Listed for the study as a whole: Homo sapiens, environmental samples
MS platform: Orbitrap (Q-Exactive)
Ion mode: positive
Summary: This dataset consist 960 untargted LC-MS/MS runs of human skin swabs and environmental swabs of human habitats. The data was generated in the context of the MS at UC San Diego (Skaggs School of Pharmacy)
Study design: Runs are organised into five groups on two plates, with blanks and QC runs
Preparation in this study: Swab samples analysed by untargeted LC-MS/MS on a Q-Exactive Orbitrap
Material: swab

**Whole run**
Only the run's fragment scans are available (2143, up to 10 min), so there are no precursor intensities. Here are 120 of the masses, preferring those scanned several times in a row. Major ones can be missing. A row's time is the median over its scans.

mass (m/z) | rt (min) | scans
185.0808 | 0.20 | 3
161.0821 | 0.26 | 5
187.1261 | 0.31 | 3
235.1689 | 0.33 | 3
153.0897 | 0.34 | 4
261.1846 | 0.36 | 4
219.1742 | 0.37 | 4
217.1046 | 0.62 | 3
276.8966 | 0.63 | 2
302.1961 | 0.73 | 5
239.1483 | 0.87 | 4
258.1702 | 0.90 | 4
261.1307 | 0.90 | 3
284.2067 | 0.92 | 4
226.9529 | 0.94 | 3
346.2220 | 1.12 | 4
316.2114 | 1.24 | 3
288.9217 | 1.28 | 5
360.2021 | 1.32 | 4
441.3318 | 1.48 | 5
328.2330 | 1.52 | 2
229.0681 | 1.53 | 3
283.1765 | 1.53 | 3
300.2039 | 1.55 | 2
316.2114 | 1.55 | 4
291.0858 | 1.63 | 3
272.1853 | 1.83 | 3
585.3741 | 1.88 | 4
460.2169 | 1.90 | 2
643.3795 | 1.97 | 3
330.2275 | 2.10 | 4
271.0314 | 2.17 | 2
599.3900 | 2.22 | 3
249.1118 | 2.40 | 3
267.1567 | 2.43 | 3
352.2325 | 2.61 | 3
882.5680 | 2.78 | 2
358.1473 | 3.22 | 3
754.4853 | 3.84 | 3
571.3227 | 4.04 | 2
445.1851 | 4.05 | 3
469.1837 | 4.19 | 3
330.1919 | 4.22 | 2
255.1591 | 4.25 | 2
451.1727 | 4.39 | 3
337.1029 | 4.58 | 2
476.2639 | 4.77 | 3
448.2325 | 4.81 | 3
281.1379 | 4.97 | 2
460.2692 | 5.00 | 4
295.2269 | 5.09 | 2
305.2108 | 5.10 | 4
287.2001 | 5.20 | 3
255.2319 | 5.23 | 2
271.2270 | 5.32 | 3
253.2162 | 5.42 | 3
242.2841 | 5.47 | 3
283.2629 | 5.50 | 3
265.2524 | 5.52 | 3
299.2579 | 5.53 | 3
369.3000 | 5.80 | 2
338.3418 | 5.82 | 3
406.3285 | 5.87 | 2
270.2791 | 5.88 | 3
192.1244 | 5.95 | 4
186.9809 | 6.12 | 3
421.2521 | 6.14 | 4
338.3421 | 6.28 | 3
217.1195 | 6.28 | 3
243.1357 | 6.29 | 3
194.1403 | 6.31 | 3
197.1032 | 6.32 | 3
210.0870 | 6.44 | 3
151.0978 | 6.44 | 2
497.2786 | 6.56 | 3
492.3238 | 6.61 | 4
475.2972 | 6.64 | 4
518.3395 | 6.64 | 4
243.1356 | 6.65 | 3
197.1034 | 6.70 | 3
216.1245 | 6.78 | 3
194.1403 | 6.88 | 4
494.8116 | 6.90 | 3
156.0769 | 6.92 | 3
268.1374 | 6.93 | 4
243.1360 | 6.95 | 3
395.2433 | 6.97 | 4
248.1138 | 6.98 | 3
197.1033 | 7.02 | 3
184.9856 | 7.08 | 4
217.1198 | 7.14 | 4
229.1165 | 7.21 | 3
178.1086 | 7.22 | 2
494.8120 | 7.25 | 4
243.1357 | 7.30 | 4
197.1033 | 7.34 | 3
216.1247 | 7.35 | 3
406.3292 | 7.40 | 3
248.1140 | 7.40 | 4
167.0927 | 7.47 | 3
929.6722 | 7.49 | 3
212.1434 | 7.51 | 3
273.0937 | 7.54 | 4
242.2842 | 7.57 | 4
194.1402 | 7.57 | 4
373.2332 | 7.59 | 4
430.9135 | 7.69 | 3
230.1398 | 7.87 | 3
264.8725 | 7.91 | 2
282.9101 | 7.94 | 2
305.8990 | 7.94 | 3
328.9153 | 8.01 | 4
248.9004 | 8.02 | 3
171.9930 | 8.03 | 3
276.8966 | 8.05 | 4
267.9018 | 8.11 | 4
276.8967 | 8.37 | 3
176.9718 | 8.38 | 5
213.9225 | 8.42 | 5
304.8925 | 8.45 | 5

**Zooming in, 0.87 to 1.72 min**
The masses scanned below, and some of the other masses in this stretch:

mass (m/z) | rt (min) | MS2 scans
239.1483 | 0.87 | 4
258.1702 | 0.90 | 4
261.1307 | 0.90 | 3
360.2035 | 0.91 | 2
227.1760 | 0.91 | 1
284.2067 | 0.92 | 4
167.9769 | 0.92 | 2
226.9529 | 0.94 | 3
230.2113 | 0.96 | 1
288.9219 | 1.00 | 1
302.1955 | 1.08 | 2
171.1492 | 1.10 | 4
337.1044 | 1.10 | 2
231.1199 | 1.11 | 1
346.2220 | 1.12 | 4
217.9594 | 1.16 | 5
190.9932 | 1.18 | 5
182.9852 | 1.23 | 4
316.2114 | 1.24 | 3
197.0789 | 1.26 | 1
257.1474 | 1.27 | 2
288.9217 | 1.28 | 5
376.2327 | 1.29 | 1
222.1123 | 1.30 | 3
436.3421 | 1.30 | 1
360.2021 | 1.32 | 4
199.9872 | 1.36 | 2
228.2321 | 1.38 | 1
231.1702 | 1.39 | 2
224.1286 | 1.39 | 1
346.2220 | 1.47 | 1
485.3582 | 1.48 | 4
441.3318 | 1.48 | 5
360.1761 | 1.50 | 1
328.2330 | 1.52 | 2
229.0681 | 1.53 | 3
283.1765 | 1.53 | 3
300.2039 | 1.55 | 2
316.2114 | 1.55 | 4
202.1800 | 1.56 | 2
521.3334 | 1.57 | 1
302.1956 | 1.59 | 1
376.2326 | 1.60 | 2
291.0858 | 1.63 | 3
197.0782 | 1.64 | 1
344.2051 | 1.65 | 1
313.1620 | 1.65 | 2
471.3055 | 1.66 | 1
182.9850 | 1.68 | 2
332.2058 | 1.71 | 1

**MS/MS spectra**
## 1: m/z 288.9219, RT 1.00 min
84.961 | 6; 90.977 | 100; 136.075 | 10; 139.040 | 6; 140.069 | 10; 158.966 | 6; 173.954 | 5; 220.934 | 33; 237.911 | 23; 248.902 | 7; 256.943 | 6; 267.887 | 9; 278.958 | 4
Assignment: Reads as inorganic or metal-containing ion.

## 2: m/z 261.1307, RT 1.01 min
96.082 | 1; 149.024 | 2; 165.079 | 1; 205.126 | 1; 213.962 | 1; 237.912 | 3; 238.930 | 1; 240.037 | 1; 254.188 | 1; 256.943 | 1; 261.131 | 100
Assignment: Ion formula C10H22NaO6+; adduct and structure open. Another ion of the same compound would help confirm this.

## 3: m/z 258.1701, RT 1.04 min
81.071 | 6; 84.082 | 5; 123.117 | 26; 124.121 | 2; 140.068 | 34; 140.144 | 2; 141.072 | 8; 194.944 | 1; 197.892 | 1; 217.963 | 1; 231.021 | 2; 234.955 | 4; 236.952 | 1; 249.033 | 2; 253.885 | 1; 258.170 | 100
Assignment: Ion formula C13H24NO4+; adduct and structure open. This scan alone may not settle the call.

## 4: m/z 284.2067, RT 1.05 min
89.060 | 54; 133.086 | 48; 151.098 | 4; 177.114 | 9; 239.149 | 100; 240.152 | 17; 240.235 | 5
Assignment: [M+NH4]+ of C12H26O6; best candidate, uncertain: 3,6,9,12,15-Pentaoxaheptadecan-1-ol, CCOCCOCCOCCOCCOCCO.
Structure candidates for C12H26O6 [M+NH4]+, most likely first: 3,6,9,12,15-Pentaoxaheptadecan-1-ol, CCOCCOCCOCCOCCOCCO: 55% | something else: 45%
Assigned peaks: 239.149 = C10H23O6+ loss of C2H7N | 133.086 = C6H13O3+ | 89.060 = C4H9O2+

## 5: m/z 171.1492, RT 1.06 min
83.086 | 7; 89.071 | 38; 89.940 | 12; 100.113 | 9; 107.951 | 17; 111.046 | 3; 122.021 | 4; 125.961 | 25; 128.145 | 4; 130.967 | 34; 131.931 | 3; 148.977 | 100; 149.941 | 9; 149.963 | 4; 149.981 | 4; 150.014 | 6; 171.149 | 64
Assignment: Ion formula probably C9H19N2O+. This scan alone may not settle the call. Some main peaks are unassigned, so the spectrum may be mixed.

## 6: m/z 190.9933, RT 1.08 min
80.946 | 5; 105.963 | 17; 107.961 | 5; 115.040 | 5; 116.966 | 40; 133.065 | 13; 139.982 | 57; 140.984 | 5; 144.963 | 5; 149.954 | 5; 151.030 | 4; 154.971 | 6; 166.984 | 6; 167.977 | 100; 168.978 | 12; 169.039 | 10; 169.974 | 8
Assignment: Reads as inorganic or metal-containing ion.

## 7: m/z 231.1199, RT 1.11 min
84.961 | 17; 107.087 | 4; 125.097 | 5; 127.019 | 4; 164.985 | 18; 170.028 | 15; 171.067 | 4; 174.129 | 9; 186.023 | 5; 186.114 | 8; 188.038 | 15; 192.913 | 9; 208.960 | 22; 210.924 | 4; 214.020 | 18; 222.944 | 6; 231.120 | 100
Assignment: Ion formula C9H20NaO5+; adduct and structure open. Another ion of the same compound would help confirm this.

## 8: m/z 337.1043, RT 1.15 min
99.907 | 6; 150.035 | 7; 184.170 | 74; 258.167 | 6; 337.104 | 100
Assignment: Ion formula C18H18NaO5+; adduct and structure open. Another ion of the same compound would help confirm this.

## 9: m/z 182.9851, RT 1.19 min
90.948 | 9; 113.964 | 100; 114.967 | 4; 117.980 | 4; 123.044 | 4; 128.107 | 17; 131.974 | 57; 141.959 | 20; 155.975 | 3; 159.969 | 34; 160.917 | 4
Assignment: Reads as inorganic or metal-containing ion.

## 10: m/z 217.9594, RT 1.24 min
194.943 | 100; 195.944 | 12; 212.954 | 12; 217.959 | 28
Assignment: Reads as inorganic or metal-containing ion.

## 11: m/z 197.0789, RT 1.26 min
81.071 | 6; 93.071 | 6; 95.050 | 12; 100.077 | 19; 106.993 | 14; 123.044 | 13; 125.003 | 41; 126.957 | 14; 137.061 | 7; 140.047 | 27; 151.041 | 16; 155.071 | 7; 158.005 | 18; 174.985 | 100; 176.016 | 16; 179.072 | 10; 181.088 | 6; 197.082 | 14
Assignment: Ion formula probably C8H14NaO4+. Some main peaks are unassigned, so the spectrum may be mixed.

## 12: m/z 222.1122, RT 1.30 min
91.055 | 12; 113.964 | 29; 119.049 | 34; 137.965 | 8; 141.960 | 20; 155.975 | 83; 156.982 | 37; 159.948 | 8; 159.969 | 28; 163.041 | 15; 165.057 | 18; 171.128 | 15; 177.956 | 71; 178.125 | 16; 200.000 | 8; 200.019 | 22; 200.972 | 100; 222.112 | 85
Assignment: Ion formula C12H16NO3+; adduct and structure open. This scan alone may not settle the call. Some main peaks are unassigned, so the spectrum may be mixed.

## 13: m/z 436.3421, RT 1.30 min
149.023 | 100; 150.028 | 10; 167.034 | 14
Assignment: Ion formula C26H46NO4+; adduct and structure open. This scan alone may not settle the call.
Structure candidates for C26H42O4 [M+NH4]+, most likely first: Dinonyl phthalate, CCCCCCCCCOC(=O)c1ccccc1C(=O)OCCCCCCCCC: 13% | 2-octadecoxycarbonylbenzoic acid, CCCCCCCCCCCCCCCCCCOC(=O)c1ccccc1C(=O)O: 6% | 2-(16-methylheptadecan-7-yloxycarbonyl)benzoic acid, CCCCCCC(CCCCCCCCC(C)C)OC(=O)c1ccccc1C(=O)O: 5% | 2-(2-methylheptadecan-4-yloxycarbonyl)benzoic acid, CCCCCCCCCCCCCC(CC(C)C)OC(=O)c1ccccc1C(=O)O: 4% | Octyl decyl phthalate, CCCCCCCCCCOC(=O)c1ccccc1C(=O)OCCCCCCCC: 3% | something else: 69%
Assigned peaks: 167.034 = C8H7O4+ | 149.023 = C8H5O3+

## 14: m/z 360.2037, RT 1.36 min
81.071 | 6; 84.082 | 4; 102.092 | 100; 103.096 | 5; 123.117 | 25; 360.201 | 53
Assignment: Fragments with one fitting formula: 123.117 C9H15+, 102.092 C5H12NO+, 81.071 C6H9+.

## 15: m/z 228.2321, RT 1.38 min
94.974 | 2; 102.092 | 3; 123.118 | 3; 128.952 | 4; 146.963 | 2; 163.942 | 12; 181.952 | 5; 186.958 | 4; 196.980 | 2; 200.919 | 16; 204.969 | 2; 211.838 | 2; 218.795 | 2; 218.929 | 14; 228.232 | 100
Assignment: Reads as inorganic or metal-containing ion.

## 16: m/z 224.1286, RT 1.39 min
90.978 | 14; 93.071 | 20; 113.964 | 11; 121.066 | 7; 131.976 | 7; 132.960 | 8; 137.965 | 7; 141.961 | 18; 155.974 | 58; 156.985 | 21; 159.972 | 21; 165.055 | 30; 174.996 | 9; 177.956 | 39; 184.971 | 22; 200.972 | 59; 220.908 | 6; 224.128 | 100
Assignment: Ion formula probably C12H18NO3+. This scan alone may not settle the call. Some main peaks are unassigned, so the spectrum may be mixed.

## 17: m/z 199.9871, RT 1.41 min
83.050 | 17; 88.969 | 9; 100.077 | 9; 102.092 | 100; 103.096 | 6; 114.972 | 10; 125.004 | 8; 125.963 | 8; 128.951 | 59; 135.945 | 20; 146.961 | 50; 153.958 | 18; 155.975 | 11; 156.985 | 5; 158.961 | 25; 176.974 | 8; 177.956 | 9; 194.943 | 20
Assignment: Reads as inorganic or metal-containing ion.

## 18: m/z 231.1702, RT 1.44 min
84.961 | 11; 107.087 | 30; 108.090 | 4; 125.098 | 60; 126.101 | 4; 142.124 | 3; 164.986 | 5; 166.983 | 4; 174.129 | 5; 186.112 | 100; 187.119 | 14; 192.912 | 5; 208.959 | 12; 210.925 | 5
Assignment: Ion formula C11H23N2O3+; adduct and structure open. This scan alone may not settle the call.

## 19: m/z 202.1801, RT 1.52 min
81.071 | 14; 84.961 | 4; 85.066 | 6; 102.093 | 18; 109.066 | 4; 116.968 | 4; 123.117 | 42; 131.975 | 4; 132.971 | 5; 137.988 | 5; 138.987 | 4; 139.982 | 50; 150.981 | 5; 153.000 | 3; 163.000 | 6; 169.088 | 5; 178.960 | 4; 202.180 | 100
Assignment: Ion formula C11H24NO2+; adduct and structure open. This scan alone may not settle the call.

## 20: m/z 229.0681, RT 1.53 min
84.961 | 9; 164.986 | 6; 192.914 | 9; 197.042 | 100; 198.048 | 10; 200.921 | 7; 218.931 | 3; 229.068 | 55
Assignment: Ion formula probably C8H14NaO6+. This scan alone may not settle the call.
Assigned peaks: 229.068 = precursor | 197.042 = C7H10NaO5+ loss of CH4O

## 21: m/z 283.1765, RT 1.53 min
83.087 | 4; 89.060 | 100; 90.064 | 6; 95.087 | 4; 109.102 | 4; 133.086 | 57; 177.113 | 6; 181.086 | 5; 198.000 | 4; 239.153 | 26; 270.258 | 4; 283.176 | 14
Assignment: Ion formula probably C13H23N4O3+. This spectrum alone may not be enough to confirm it.
Assigned peaks: 283.176 = precursor | 181.086 = C10H13O3+

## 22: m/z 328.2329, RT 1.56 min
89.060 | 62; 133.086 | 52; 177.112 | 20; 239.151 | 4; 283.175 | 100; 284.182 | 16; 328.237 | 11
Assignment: Ion formula probably C14H34NO7+. Class: Organooxygen compounds.
Assigned peaks: 328.237 = precursor | 177.112 = C8H17O4+ | 133.086 = C6H13O3+ | 89.060 = C4H9O2+

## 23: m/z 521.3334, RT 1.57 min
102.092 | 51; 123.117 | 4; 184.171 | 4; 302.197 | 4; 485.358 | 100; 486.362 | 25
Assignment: Losses from the precursor: HCl to 485.358. Fragments with one fitting formula: 102.092 C5H12NO+.

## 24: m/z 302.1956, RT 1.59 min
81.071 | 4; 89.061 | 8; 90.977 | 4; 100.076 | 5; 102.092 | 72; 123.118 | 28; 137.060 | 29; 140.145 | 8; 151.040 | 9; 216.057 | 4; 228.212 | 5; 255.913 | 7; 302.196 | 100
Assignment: [M+H]+ of C15H27NO5; best candidate, uncertain: CC1(C)CC(OC(=O)CCC(=O)O)CC(C)(C)N1CCO.
Structure candidates for C15H27NO5 [M+H]+, most likely first: CC1(C)CC(OC(=O)CCC(=O)O)CC(C)(C)N1CCO: 57% | CC1(C)CC(O)CC(C)(C)N1CCOC(=O)CCC(=O)O: 5% | CCON1C(C)(C)CC(OC(=O)CCC(=O)O)CC1(C)C: 4% | CC(O)N1C(C)(C)CC(OC(=O)CCC(=O)O)CC1(C)C: 3% | something else: 31%
Assigned peaks: 302.196 = precursor | 151.040 = C8H7O3+ | 140.145 = C9H18N+ | 137.060 = C8H9O2+ | 123.118 = C9H15+ | 102.092 = C5H12NO+ | 100.076 = C5H10NO+ | 89.061 = C4H9O2+ | 81.071 = C6H9+

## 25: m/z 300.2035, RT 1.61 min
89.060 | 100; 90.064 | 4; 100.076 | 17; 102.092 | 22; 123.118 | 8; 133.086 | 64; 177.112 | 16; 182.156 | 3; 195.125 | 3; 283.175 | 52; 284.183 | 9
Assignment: Fragments with one fitting formula: 102.092 C5H12NO+, 100.076 C5H10NO+, 89.060 C4H9O2+. Possible markers: 89.060 (polyethylene glycol unit).

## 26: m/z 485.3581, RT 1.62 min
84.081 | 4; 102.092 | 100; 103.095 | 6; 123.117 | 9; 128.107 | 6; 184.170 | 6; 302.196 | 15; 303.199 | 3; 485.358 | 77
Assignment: [M+H]+ of C26H48N2O6, probably CC1(C)CC(OC(=O)CCC(=O)OC2CC(C)(C)N(CCO)C(C)(C)C2)CC(C)(C)N1CCO. Class: Piperidines.
Structure candidates for C26H48N2O6 [M+H]+, most likely first: CC1(C)CC(OC(=O)CCC(=O)OC2CC(C)(C)N(CCO)C(C)(C)C2)CC(C)(C)N1CCO: 72% | CCON1C(C)(C)CC(OC(=O)CCC(=O)OC2CC(C)(C)N(OCC)C(C)(C)C2)CC1(C)C: 4% | something else: 24%
Assigned peaks: 485.358 = precursor | 184.170 = C11H22NO+ | 128.107 = C7H14NO+ | 123.117 = C9H15+ | 102.092 = C5H12NO+ | 84.081 = C5H10N+ tetrahydropyridinium (piperidine type)

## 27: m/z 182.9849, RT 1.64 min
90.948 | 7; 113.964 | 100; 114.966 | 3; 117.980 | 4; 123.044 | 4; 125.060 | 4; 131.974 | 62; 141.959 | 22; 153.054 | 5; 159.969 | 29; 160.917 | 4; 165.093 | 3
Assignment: Reads as inorganic or metal-containing ion.

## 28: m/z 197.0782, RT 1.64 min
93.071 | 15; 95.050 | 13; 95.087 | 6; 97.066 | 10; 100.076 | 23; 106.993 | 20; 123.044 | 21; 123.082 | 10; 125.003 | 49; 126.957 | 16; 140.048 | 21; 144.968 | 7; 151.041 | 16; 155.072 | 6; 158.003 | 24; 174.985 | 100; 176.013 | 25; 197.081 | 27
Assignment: Ion formula probably C8H14NaO4+. Some main peaks are unassigned, so the spectrum may be mixed.

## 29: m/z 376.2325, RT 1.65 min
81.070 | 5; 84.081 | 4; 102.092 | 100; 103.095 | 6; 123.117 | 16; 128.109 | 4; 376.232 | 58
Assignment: Ranked ion formulas (unconfirmed): C18H34NO7+, score 0.75. Assuming C18H34NO7+: fragment formulas: 123.117 C9H15+, 81.070 C6H9+.

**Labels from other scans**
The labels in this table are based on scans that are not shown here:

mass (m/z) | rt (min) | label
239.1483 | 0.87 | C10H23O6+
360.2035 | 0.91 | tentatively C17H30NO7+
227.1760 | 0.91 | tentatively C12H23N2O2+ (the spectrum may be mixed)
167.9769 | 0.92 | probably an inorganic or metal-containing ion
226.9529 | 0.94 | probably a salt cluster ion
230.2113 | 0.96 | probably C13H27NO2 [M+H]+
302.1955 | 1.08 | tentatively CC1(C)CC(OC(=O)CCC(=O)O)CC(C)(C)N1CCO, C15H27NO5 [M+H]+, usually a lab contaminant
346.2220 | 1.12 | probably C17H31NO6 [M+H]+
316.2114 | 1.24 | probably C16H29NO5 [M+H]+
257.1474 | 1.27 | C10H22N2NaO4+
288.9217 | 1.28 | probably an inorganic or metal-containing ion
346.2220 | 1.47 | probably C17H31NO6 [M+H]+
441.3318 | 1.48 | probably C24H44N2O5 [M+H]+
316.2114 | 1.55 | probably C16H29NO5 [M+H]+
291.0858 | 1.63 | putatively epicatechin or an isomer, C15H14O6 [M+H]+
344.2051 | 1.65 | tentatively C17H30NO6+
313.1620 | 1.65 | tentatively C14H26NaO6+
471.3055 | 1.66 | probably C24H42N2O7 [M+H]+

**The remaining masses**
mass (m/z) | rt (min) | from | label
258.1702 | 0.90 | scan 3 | probably C13H24NO4+
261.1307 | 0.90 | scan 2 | probably C10H22NaO6+
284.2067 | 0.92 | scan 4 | tentatively 3,6,9,12,15-Pentaoxaheptadecan-1-ol, C12H26O6 [M+NH4]+, usually a lab contaminant
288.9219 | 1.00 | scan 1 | probably an inorganic or metal-containing ion
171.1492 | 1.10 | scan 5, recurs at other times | tentatively C9H19N2O+ (the spectrum may be mixed) (perhaps background, or a peak's tail)
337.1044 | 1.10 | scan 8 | probably C18H18NaO5+
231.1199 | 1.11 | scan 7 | probably C9H20NaO5+
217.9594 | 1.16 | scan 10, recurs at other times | probably an inorganic or metal-containing ion (perhaps background, or a peak's tail)
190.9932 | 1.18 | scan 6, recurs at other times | probably an inorganic or metal-containing ion (perhaps background, or a peak's tail)
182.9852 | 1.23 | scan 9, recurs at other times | probably an inorganic or metal-containing ion (perhaps background, or a peak's tail)
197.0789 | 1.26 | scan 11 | tentatively C8H14NaO4+ (the spectrum may be mixed)
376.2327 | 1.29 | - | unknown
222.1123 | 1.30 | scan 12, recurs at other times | probably C12H16NO3+ (the spectrum may be mixed) (perhaps background, or a peak's tail)
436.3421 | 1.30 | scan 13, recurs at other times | probably C26H46NO4+ (perhaps background, or a peak's tail)
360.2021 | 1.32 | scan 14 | unknown
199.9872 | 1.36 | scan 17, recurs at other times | probably an inorganic or metal-containing ion (perhaps background, or a peak's tail)
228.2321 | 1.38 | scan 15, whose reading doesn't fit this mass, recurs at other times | unknown (perhaps background, or a peak's tail)
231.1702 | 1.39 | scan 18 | probably C11H23N2O3+
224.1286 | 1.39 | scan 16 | tentatively C12H18NO3+ (the spectrum may be mixed)
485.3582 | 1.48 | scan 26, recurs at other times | likely CC1(C)CC(OC(=O)CCC(=O)OC2CC(C)(C)N(CCO)C(C)(C)C2)CC(C)(C)N1CCO, C26H48N2O6 [M+H]+, usually a lab contaminant (perhaps background, or a peak's tail)
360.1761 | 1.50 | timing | probably [M+2Na-H]+ of the molecule that gives 316.2114 (C16H29NO5)
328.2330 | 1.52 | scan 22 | tentatively C14H34NO7+
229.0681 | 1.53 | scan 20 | tentatively C8H14NaO6+
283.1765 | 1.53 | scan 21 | tentatively C13H23N4O3+
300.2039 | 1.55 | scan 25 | unknown
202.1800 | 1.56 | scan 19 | probably C11H24NO2+
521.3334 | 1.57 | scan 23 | unknown
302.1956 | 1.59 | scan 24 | tentatively CC1(C)CC(OC(=O)CCC(=O)O)CC(C)(C)N1CCO, C15H27NO5 [M+H]+, usually a lab contaminant
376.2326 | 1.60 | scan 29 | unknown
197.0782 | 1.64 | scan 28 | tentatively C8H14NaO4+ (the spectrum may be mixed)
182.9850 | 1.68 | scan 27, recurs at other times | probably an inorganic or metal-containing ion (perhaps background, or a peak's tail)
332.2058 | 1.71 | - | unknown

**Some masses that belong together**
- At 1.55 min, 2 masses probably come from one molecule, C16H29NO5: 316.2114 [M+H]+ and 360.1761 [M+2Na-H]+.